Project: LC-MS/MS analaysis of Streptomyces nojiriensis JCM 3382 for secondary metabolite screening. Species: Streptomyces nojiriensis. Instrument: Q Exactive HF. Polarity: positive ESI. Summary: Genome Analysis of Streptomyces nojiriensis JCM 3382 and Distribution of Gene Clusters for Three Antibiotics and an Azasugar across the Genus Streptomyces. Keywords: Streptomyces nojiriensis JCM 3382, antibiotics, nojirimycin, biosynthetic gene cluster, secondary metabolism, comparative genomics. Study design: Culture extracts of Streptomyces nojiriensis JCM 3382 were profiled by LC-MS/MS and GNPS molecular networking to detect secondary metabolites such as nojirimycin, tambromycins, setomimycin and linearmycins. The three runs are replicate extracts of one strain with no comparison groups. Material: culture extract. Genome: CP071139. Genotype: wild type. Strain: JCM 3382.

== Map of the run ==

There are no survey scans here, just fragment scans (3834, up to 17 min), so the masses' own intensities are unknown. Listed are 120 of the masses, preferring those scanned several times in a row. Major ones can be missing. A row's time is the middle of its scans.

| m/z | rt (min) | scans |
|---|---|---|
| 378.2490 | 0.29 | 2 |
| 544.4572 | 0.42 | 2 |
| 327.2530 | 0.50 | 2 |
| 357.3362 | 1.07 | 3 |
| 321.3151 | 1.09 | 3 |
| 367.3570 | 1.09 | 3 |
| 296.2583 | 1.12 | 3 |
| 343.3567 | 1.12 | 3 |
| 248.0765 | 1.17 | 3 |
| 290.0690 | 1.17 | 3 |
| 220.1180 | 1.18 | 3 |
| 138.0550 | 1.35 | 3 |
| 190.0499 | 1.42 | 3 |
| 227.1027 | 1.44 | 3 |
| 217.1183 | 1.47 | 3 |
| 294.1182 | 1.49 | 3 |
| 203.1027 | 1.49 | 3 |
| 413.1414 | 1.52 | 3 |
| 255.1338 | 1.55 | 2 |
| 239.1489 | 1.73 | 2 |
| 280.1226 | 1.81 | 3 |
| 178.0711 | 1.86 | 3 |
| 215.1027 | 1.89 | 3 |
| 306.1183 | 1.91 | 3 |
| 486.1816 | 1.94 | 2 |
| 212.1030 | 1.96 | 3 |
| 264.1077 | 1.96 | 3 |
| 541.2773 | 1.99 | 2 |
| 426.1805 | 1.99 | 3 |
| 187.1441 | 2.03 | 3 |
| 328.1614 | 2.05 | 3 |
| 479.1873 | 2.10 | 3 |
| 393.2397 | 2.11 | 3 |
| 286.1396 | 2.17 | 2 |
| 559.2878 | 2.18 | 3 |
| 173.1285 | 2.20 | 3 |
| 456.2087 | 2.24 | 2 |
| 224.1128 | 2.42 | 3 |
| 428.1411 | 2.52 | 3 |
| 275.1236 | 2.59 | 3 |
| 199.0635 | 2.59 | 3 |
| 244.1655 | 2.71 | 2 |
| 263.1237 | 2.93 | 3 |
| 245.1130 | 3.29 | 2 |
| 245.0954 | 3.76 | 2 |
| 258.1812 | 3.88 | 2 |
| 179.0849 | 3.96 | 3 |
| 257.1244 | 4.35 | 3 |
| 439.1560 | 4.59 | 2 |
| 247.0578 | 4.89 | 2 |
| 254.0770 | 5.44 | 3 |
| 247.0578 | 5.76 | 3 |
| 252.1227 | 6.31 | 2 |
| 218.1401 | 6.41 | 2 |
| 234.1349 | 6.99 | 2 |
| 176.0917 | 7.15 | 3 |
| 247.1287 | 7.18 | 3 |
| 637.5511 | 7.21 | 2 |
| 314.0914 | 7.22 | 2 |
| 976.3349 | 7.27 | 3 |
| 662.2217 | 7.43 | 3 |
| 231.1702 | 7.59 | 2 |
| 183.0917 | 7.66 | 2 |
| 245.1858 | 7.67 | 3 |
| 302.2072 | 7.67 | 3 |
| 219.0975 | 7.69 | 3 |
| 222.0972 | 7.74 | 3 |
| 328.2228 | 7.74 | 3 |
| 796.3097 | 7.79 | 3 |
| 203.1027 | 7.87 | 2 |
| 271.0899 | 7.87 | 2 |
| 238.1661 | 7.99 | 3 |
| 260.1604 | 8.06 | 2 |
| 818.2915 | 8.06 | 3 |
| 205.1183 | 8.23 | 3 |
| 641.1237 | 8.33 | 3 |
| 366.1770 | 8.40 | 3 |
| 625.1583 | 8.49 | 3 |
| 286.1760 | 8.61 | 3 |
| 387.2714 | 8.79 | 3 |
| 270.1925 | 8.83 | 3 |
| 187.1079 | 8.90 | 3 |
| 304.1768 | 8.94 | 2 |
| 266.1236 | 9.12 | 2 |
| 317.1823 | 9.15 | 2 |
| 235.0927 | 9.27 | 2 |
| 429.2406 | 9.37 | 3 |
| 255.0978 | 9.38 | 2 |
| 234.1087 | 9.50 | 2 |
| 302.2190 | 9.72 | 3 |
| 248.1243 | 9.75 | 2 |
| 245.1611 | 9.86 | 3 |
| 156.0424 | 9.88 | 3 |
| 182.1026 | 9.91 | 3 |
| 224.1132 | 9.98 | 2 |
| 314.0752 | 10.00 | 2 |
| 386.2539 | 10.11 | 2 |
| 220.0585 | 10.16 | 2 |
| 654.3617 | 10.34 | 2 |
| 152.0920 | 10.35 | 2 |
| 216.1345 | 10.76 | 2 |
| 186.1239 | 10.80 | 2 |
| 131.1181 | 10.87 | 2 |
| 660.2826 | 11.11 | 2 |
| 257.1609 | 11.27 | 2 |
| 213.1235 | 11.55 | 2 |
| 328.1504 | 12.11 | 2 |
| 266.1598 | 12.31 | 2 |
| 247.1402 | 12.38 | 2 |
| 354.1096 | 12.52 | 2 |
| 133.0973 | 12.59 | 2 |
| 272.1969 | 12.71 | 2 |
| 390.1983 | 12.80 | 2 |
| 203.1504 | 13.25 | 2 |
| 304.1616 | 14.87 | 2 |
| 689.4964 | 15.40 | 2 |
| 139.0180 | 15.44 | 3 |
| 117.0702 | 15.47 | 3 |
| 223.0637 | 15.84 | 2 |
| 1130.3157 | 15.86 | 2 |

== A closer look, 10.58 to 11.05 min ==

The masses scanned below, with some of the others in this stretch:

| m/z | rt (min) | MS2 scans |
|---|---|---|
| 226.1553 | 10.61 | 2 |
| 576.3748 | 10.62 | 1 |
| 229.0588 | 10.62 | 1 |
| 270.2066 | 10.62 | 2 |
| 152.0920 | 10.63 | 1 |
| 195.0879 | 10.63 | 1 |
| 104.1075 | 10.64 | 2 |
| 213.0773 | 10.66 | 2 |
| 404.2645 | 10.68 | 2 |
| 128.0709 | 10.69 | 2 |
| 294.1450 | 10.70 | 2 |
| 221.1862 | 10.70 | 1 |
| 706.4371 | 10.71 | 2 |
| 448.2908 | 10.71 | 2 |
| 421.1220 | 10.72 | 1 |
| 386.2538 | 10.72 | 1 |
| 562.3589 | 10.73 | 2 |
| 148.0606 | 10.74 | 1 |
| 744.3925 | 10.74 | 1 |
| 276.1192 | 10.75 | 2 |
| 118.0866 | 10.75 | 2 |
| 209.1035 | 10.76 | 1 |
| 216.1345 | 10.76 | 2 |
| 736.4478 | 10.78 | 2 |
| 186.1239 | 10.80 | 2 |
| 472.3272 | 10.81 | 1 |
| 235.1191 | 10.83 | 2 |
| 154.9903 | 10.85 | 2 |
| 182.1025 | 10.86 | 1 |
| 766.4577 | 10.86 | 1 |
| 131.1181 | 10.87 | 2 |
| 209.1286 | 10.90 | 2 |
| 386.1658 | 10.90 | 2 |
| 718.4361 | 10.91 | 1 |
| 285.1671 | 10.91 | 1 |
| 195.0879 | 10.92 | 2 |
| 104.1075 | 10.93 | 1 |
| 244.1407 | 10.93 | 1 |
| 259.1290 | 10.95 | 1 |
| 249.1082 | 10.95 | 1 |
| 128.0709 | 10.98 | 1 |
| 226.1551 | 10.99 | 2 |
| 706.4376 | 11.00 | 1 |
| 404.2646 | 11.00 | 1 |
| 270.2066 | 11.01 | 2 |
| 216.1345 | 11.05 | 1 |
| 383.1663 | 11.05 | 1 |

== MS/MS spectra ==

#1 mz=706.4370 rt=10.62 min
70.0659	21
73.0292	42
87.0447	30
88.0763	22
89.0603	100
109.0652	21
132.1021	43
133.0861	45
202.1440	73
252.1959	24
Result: Ranked ion formulas (unconfirmed): C35H64NO13+, score 0.58. If C35H64NO13+: fragments: 252.1959 C15H26NO2+, 202.1440 C10H20NO3+, 133.0861 C6H13O3+, 109.0652 C7H9O+, 89.0603 C4H9O2+, 87.0447 C4H7O2+, 73.0292 C3H5O2+.

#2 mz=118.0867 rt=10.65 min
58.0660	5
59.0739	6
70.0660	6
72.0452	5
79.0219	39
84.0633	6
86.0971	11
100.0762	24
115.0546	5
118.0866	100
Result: Tentative composition C5H12NO2+.

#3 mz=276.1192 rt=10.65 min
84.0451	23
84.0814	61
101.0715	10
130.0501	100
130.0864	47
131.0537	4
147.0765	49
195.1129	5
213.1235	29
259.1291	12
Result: Ion formula C10H18N3O6+; adduct and structure open. Confidence 1.00. Class: Carboxylic acids and derivatives.
Assigned peaks: 147.0765 C5H11N2O3+; 130.0864 C6H12NO2+; 130.0501 C5H8NO3+; 101.0715 C4H9N2O+; 84.0814 C5H10N+; 84.0451 C4H6NO+

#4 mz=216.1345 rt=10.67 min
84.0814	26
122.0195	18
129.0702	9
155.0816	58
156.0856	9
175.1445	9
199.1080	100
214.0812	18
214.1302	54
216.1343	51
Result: Tentative composition C9H18N3O3+. This scan alone may not settle the call. Confidence 0.84.
Assigned peaks: 199.1080 C9H15N2O3+ loss of NH3; 155.0816 C7H11N2O2+ loss of C2H7NO; 84.0814 C5H10N+

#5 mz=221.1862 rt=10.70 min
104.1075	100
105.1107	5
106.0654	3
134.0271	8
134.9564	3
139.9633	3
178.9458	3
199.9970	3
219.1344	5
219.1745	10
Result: Low-mass fragments fit 104.1075 C5H14NO+. Often a marker: 104.1075 (choline); isomers are possible. Ranked ion formulas (unconfirmed): C10H25N2O3+, score 0.12.

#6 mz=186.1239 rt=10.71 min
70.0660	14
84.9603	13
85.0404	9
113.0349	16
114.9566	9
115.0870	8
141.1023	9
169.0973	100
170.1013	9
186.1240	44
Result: Tentative composition C8H16N3O2+. Confidence 0.78.
Assigned peaks: 186.1240 C8H16N3O2+ precursor; 169.0973 C8H13N2O2+ loss of NH3; 141.1023 C7H13N2O+ loss of CH3NO; 115.0870 C5H11N2O+ loss of C3H5NO; 113.0349 C4H5N2O2+ loss of C4H11N; 85.0404 C3H5N2O+; 70.0660 C4H8N+

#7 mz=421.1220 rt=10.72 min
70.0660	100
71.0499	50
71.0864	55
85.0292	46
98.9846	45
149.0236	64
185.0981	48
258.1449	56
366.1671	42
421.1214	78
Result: Not annotated.

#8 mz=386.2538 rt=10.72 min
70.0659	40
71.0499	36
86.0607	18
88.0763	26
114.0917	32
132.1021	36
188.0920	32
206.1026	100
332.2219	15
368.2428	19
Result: C20H36NO6+; most likely C20H35NO6 as [M+H]+. No structure assigned. Confidence 0.75.
Assigned peaks: 206.1026 C8H16NO5+; 188.0920 C8H14NO4+; 132.1021 C6H14NO2+; 114.0917 C6H12NO+; 88.0763 C4H10NO+; 86.0607 C4H8NO+; 71.0499 C4H7O+; 70.0659 C4H8N+

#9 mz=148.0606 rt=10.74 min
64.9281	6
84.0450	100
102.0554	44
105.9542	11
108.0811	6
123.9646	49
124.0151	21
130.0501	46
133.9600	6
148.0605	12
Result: glutamic acid, NC(CCC(=O)O)C(=O)O; C5H9NO4, [M+H]+. No standard was run. Confidence 0.93. Class: Carboxylic acids and derivatives.
Candidates for C5H9NO4 [M+H]+, with the chance of each: 0.93 glutamic acid, NC(CCC(=O)O)C(=O)O; 0.07 something else
Assigned peaks: 148.0605 C5H10NO4+ precursor; 130.0501 C5H8NO3+ loss of H2O; 102.0554 C4H8NO2+ loss of CH2O2; 84.0450 C4H6NO+ loss of CH2O2 + H2O

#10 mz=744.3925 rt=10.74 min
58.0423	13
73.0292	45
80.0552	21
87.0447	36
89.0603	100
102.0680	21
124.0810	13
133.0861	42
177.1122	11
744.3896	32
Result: Low-mass fragments fit 133.0861 C6H13O3+, 89.0603 C4H9O2+, 87.0447 C4H7O2+. Often a marker: 133.0861 (polyethylene glycol unit), 89.0603 (polyethylene glycol unit); isomers are possible.

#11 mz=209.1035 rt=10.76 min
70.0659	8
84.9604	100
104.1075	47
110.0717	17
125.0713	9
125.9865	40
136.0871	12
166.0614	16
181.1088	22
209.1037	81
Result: Tentative composition C9H13N4O2+. This spectrum alone may not be enough to confirm it.

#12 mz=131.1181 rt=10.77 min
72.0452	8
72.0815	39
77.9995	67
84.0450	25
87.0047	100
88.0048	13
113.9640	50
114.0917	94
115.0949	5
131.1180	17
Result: C6H15N2O+; most likely C6H14N2O as [M+H]+. No structure assigned. Much of the strong signal is not assigned to this ion.

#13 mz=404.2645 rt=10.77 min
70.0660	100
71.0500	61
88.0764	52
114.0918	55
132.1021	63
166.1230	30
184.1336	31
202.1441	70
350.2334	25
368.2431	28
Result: C20H38NO7+; most likely C20H37NO7 as [M+H]+. No structure assigned. Confidence 0.85.
Assigned peaks: 368.2431 C20H34NO5+ loss of 2 H2O; 350.2334 C20H32NO4+ loss of 3 H2O; 202.1441 C10H20NO3+; 184.1336 C10H18NO2+; 166.1230 C10H16NO+; 132.1021 C6H14NO2+; 114.0918 C6H12NO+; 88.0764 C4H10NO+; 71.0500 C4H7O+; 70.0660 C4H8N+

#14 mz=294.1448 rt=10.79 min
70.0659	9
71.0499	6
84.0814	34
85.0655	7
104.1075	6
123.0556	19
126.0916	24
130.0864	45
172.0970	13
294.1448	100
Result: Tentative composition C14H20N3O4+. Confidence 0.58.
Assigned peaks: 294.1448 C14H20N3O4+ precursor; 172.0970 C8H14NO3+; 130.0864 C6H12NO2+; 126.0916 C7H12NO+; 123.0556 C6H7N2O+; 104.1075 C5H14NO+; 85.0655 C5H9O+; 84.0814 C5H10N+; 71.0499 C4H7O+; 70.0659 C4H8N+

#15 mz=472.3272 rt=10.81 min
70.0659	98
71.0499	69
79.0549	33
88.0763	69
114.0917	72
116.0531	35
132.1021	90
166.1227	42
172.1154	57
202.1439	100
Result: Tentative composition C25H46NO7+. This spectrum alone may not be enough to confirm it. Confidence 0.55.
Assigned peaks: 202.1439 C10H20NO3+; 166.1227 C10H16NO+; 79.0549 C6H7+; 71.0499 C4H7O+

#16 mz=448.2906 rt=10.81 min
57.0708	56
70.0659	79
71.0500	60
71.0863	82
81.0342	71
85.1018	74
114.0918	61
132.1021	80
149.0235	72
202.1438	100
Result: Tentative composition C22H42NO8+. Confidence 0.63.
Assigned peaks: 202.1438 C10H20NO3+; 149.0235 C8H5O3+; 132.1021 C6H14NO2+; 114.0918 C6H12NO+; 85.1018 C6H13+; 81.0342 C5H5O+; 71.0863 C5H11+; 71.0500 C4H7O+; 70.0659 C4H8N+; 57.0708 C4H9+

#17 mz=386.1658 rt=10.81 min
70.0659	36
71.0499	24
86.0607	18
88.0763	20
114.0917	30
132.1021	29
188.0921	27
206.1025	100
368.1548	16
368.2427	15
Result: C14H28NO11+; most likely C14H27NO11 as [M+H]+. No structure assigned. Confidence 0.98. Class: Organooxygen compounds.
Assigned peaks: 206.1025 C8H16NO5+; 188.0921 C8H14NO4+; 132.1021 C6H14NO2+; 114.0917 C6H12NO+; 88.0763 C4H10NO+; 86.0607 C4H8NO+; 71.0499 C4H7O+; 70.0659 C4H8N+

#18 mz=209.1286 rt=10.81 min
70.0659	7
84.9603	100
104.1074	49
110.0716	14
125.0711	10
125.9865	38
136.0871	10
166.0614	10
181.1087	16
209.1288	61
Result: Ion formula C11H17N2O2+; adduct and structure open. This ion alone may not settle the call.

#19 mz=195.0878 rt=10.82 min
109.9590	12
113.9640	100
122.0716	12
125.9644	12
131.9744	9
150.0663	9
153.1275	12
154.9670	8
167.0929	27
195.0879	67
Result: Tentative composition C8H11N4O2+. This spectrum alone may not be enough to confirm it. Much of the strong signal is not assigned to this ion.

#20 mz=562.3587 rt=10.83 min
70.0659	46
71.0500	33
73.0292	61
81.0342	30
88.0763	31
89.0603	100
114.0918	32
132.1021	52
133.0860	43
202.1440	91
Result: Tentative composition C28H52NO10+. Confidence 0.65.
Assigned peaks: 202.1440 C10H20NO3+; 133.0860 C6H13O3+; 132.1021 C6H14NO2+; 114.0918 C6H12NO+; 89.0603 C4H9O2+; 88.0763 C4H10NO+; 81.0342 C5H5O+; 73.0292 C3H5O2+; 71.0500 C4H7O+; 70.0659 C4H8N+

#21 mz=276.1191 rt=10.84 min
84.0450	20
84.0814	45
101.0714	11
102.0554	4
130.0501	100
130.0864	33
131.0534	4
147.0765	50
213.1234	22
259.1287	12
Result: Ion formula C10H18N3O6+; adduct and structure open. Confidence 1.00. Class: Carboxylic acids and derivatives.
Assigned peaks: 147.0765 C5H11N2O3+; 130.0864 C6H12NO2+; 130.0501 C5H8NO3+; 102.0554 C4H8NO2+; 101.0714 C4H9N2O+; 84.0814 C5H10N+; 84.0450 C4H6NO+

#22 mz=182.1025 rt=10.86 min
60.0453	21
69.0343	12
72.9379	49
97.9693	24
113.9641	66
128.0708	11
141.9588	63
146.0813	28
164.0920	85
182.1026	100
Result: C6H16NO5+; most likely C6H15NO5 as [M+H]+. No structure assigned.

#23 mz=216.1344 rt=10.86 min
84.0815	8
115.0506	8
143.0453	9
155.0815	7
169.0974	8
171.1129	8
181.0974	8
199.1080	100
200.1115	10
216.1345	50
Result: Ion formula C9H18N3O3+; adduct and structure open. Confidence 0.99. Class: Carboxylic acids and derivatives.
Assigned peaks: 199.1080 C9H15N2O3+ loss of NH3; 181.0974 C9H13N2O2+ loss of H2O + NH3; 171.1129 C8H15N2O2+ loss of CH3NO; 169.0974 C8H13N2O2+ loss of CH5NO; 155.0815 C7H11N2O2+ loss of C2H7NO; 143.0453 C5H7N2O3+ loss of C4H11N; 115.0506 C4H7N2O2+; 84.0815 C5H10N+

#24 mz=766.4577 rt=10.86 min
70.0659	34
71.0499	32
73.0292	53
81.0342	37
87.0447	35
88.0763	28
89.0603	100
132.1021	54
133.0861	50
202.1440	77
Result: Low-mass fragments fit 133.0861 C6H13O3+, 132.1021 C6H14NO2+, 89.0603 C4H9O2+, 88.0763 C4H10NO+, 87.0447 C4H7O2+. Often a marker: 133.0861 (polyethylene glycol unit), 89.0603 (polyethylene glycol unit); isomers are possible.

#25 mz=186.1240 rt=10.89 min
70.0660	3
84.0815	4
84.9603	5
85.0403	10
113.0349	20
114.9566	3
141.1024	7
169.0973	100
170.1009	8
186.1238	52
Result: Ion formula C8H16N3O2+; adduct and structure open. Confidence 0.99. Class: Carboxylic acids and derivatives.
Candidates for C8H15N3O2 [M+H]+, with the chance of each: 0.33 NCCCCC1NC(=O)CNC1=O; 0.67 something else
Assigned peaks: 186.1238 C8H16N3O2+ precursor; 169.0973 C8H13N2O2+ loss of NH3; 141.1024 C7H13N2O+ loss of CH3NO; 113.0349 C4H5N2O2+ loss of C4H11N; 85.0403 C3H5N2O+

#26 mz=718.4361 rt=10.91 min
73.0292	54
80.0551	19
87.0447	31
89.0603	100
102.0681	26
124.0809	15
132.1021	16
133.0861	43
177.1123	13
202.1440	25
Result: Low-mass fragments fit 133.0861 C6H13O3+, 132.1021 C6H14NO2+, 89.0603 C4H9O2+, 87.0447 C4H7O2+. Often a marker: 133.0861 (polyethylene glycol unit), 89.0603 (polyethylene glycol unit); isomers are possible.

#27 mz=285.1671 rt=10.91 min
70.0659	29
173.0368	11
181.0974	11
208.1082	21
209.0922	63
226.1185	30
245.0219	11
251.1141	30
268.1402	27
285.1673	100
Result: Mass differences fit NH3 to 268.1402.

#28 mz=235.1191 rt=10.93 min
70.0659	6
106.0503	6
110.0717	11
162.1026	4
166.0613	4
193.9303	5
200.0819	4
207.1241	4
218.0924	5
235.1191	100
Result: Likely Cyclo(his-pro), O=C1C(Cc2cnc[nH]2)N=C(O)C2CCCN12 (C11H14N4O2, [M+H]+). Confidence 0.75. Class: Carboxylic acids and derivatives.
Candidates for C11H14N4O2 [M+H]+, with the chance of each: 0.75 Cyclo(his-pro), O=C1C(Cc2cnc[nH]2)N=C(O)C2CCCN12; 0.25 something else
Assigned peaks: 235.1191 C11H15N4O2+ precursor; 218.0924 C11H12N3O2+ loss of NH3; 207.1241 C10H15N4O+ loss of CO; 200.0819 C11H10N3O+ loss of H2O + NH3; 166.0613 C7H8N3O2+ loss of C4H7N; 162.1026 C9H12N3+ loss of C2H3NO2; 110.0717 C5H8N3+ histidine immonium; 70.0659 C4H8N+ pyrrolinium (proline/pyrrolidine immonium)

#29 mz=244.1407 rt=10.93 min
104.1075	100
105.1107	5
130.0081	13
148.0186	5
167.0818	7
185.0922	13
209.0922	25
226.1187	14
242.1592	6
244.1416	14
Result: Tentative composition C9H18N5O3+. This spectrum alone may not be enough to confirm it. Confidence 0.57.
Assigned peaks: 244.1416 C9H18N5O3+ precursor; 185.0922 C8H13N2O3+ loss of CH5N3; 167.0818 C8H11N2O2+ loss of CH7N3O; 104.1075 C5H14NO+

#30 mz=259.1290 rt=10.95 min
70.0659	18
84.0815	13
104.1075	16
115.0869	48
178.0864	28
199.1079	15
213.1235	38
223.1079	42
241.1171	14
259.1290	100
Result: Ion formula C11H19N2O5+; adduct and structure open. Confidence 0.99. Class: Carboxylic acids and derivatives.
Candidates for C11H18N2O5 [M+H]+, with the chance of each: 0.15 NCCCC(NC(=O)CC=CCC(=O)O)C(=O)O (in silico); 0.85 something else
Assigned peaks: 259.1290 C11H19N2O5+ precursor; 223.1079 C11H15N2O3+ loss of 2 H2O; 213.1235 C10H17N2O3+ loss of CH2O2; 199.1079 C9H15N2O3+ loss of C2H4O2; 178.0864 C10H12NO2+; 115.0869 C5H11N2O+; 104.1075 C5H14NO+; 84.0815 C5H10N+; 70.0659 C4H8N+

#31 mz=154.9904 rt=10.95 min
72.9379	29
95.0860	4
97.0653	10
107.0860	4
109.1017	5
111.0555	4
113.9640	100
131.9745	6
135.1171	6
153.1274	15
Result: Probably not a sample metabolite as such: iron adduct ion, FeC4H7N2O+. Confidence 0.95.

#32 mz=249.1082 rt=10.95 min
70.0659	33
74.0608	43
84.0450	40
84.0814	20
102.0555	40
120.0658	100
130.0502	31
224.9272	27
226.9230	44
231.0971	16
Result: Tentatively gamma-glutamylthreonine, CC(O)C(NC(=O)CCC(N)C(=O)O)C(=O)O or a related isomer (C9H16N2O6, [M+H]+). Confidence 0.51.
Candidates for C9H16N2O6 [M+H]+, with the chance of each: 0.35 gamma-glutamylthreonine, CC(O)C(NC(=O)CCC(N)C(=O)O)C(=O)O; 0.65 something else
Assigned peaks: 130.0502 C5H8NO3+; 120.0658 C4H10NO3+; 102.0555 C4H8NO2+; 84.0814 C5H10N+; 84.0450 C4H6NO+; 74.0608 C3H8NO+; 70.0659 C4H8N+

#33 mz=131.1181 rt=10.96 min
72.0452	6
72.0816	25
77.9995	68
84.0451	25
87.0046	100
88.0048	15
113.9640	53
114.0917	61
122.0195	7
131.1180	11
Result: C6H15N2O+; most likely C6H14N2O as [M+H]+. No structure assigned. Much of the strong signal is not assigned to this ion.

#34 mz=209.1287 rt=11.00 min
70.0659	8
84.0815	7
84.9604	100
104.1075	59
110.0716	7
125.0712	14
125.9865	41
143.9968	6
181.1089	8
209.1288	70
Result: Tentative composition C11H17N2O2+. This ion alone may not settle the call.

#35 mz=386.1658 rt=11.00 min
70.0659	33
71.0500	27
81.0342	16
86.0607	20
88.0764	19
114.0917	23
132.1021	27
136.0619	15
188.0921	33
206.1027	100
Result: C14H28NO11+; most likely C14H27NO11 as [M+H]+. No structure assigned. Confidence 0.97. Class: Organooxygen compounds.
Assigned peaks: 206.1027 C8H16NO5+; 188.0921 C8H14NO4+; 132.1021 C6H14NO2+; 114.0917 C6H12NO+; 88.0764 C4H10NO+; 86.0607 C4H8NO+; 81.0342 C5H5O+; 71.0500 C4H7O+; 70.0659 C4H8N+

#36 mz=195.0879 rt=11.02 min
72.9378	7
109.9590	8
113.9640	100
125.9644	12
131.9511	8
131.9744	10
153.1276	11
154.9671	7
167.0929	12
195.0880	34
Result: Tentative composition C8H11N4O2+. This spectrum alone may not be enough to confirm it. Much of the strong signal is not assigned to this ion.

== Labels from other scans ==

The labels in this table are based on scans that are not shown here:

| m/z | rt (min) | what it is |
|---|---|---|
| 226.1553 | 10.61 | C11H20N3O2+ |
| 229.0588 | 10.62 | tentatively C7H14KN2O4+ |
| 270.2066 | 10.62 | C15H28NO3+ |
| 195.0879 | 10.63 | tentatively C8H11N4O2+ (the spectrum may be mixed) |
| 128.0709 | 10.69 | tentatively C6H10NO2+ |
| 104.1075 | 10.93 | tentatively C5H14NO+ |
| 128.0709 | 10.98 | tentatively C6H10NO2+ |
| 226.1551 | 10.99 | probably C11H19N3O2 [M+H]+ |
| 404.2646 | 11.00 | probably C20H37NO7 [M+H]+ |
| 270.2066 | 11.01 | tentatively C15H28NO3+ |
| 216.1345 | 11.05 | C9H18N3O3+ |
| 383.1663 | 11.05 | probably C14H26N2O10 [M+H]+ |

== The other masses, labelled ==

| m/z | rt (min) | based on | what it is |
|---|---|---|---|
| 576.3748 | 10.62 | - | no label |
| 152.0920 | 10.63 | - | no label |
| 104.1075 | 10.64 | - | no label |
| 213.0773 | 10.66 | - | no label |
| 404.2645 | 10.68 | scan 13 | probably C20H37NO7 [M+H]+ |
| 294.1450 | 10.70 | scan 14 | tentatively C14H20N3O4+ |
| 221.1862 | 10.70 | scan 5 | no label |
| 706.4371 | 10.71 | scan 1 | no label |
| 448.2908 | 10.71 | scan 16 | tentatively C22H42NO8+ |
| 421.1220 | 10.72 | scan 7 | no label |
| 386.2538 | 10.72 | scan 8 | probably C20H35NO6 [M+H]+ |
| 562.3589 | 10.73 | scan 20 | tentatively C28H52NO10+ |
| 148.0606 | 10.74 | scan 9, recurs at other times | glutamic acid, C5H9NO4 [M+H]+ (perhaps background, or a peak's tail) |
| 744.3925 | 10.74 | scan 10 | no label |
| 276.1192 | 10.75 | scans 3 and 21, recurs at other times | C10H18N3O6+ (perhaps background, or a peak's tail) |
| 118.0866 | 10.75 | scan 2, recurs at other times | tentatively C5H12NO2+ (perhaps background, or a peak's tail) |
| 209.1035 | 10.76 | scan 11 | tentatively C9H13N4O2+ |
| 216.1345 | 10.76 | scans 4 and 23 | tentatively C9H18N3O3+ |
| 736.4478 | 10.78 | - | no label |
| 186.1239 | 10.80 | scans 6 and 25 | tentatively C8H16N3O2+ |
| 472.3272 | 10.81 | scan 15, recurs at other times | tentatively C25H46NO7+ (perhaps background, or a peak's tail) |
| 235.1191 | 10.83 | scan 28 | likely Cyclo(his-pro), C11H14N4O2 [M+H]+ |
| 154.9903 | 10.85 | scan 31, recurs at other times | probably an iron adduct ion (perhaps background, or a peak's tail) |
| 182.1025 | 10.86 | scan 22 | probably C6H15NO5 [M+H]+ |
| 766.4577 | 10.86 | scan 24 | no label |
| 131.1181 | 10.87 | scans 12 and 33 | probably C6H14N2O [M+H]+ (the spectrum may be mixed) |
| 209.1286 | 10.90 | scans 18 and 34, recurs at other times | probably C11H17N2O2+ (perhaps background, or a peak's tail) |
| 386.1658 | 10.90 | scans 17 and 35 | probably C14H27NO11 [M+H]+ |
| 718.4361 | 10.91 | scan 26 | no label |
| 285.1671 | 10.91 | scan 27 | no label |
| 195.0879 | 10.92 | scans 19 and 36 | tentatively C8H11N4O2+ (the spectrum may be mixed) |
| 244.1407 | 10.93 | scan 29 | tentatively C9H18N5O3+ |
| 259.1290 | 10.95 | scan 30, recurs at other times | C11H19N2O5+ (perhaps background, or a peak's tail) |
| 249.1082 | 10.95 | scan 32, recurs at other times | tentatively gamma-glutamylthreonine or an isomer, C9H16N2O6 [M+H]+ (perhaps background, or a peak's tail) |
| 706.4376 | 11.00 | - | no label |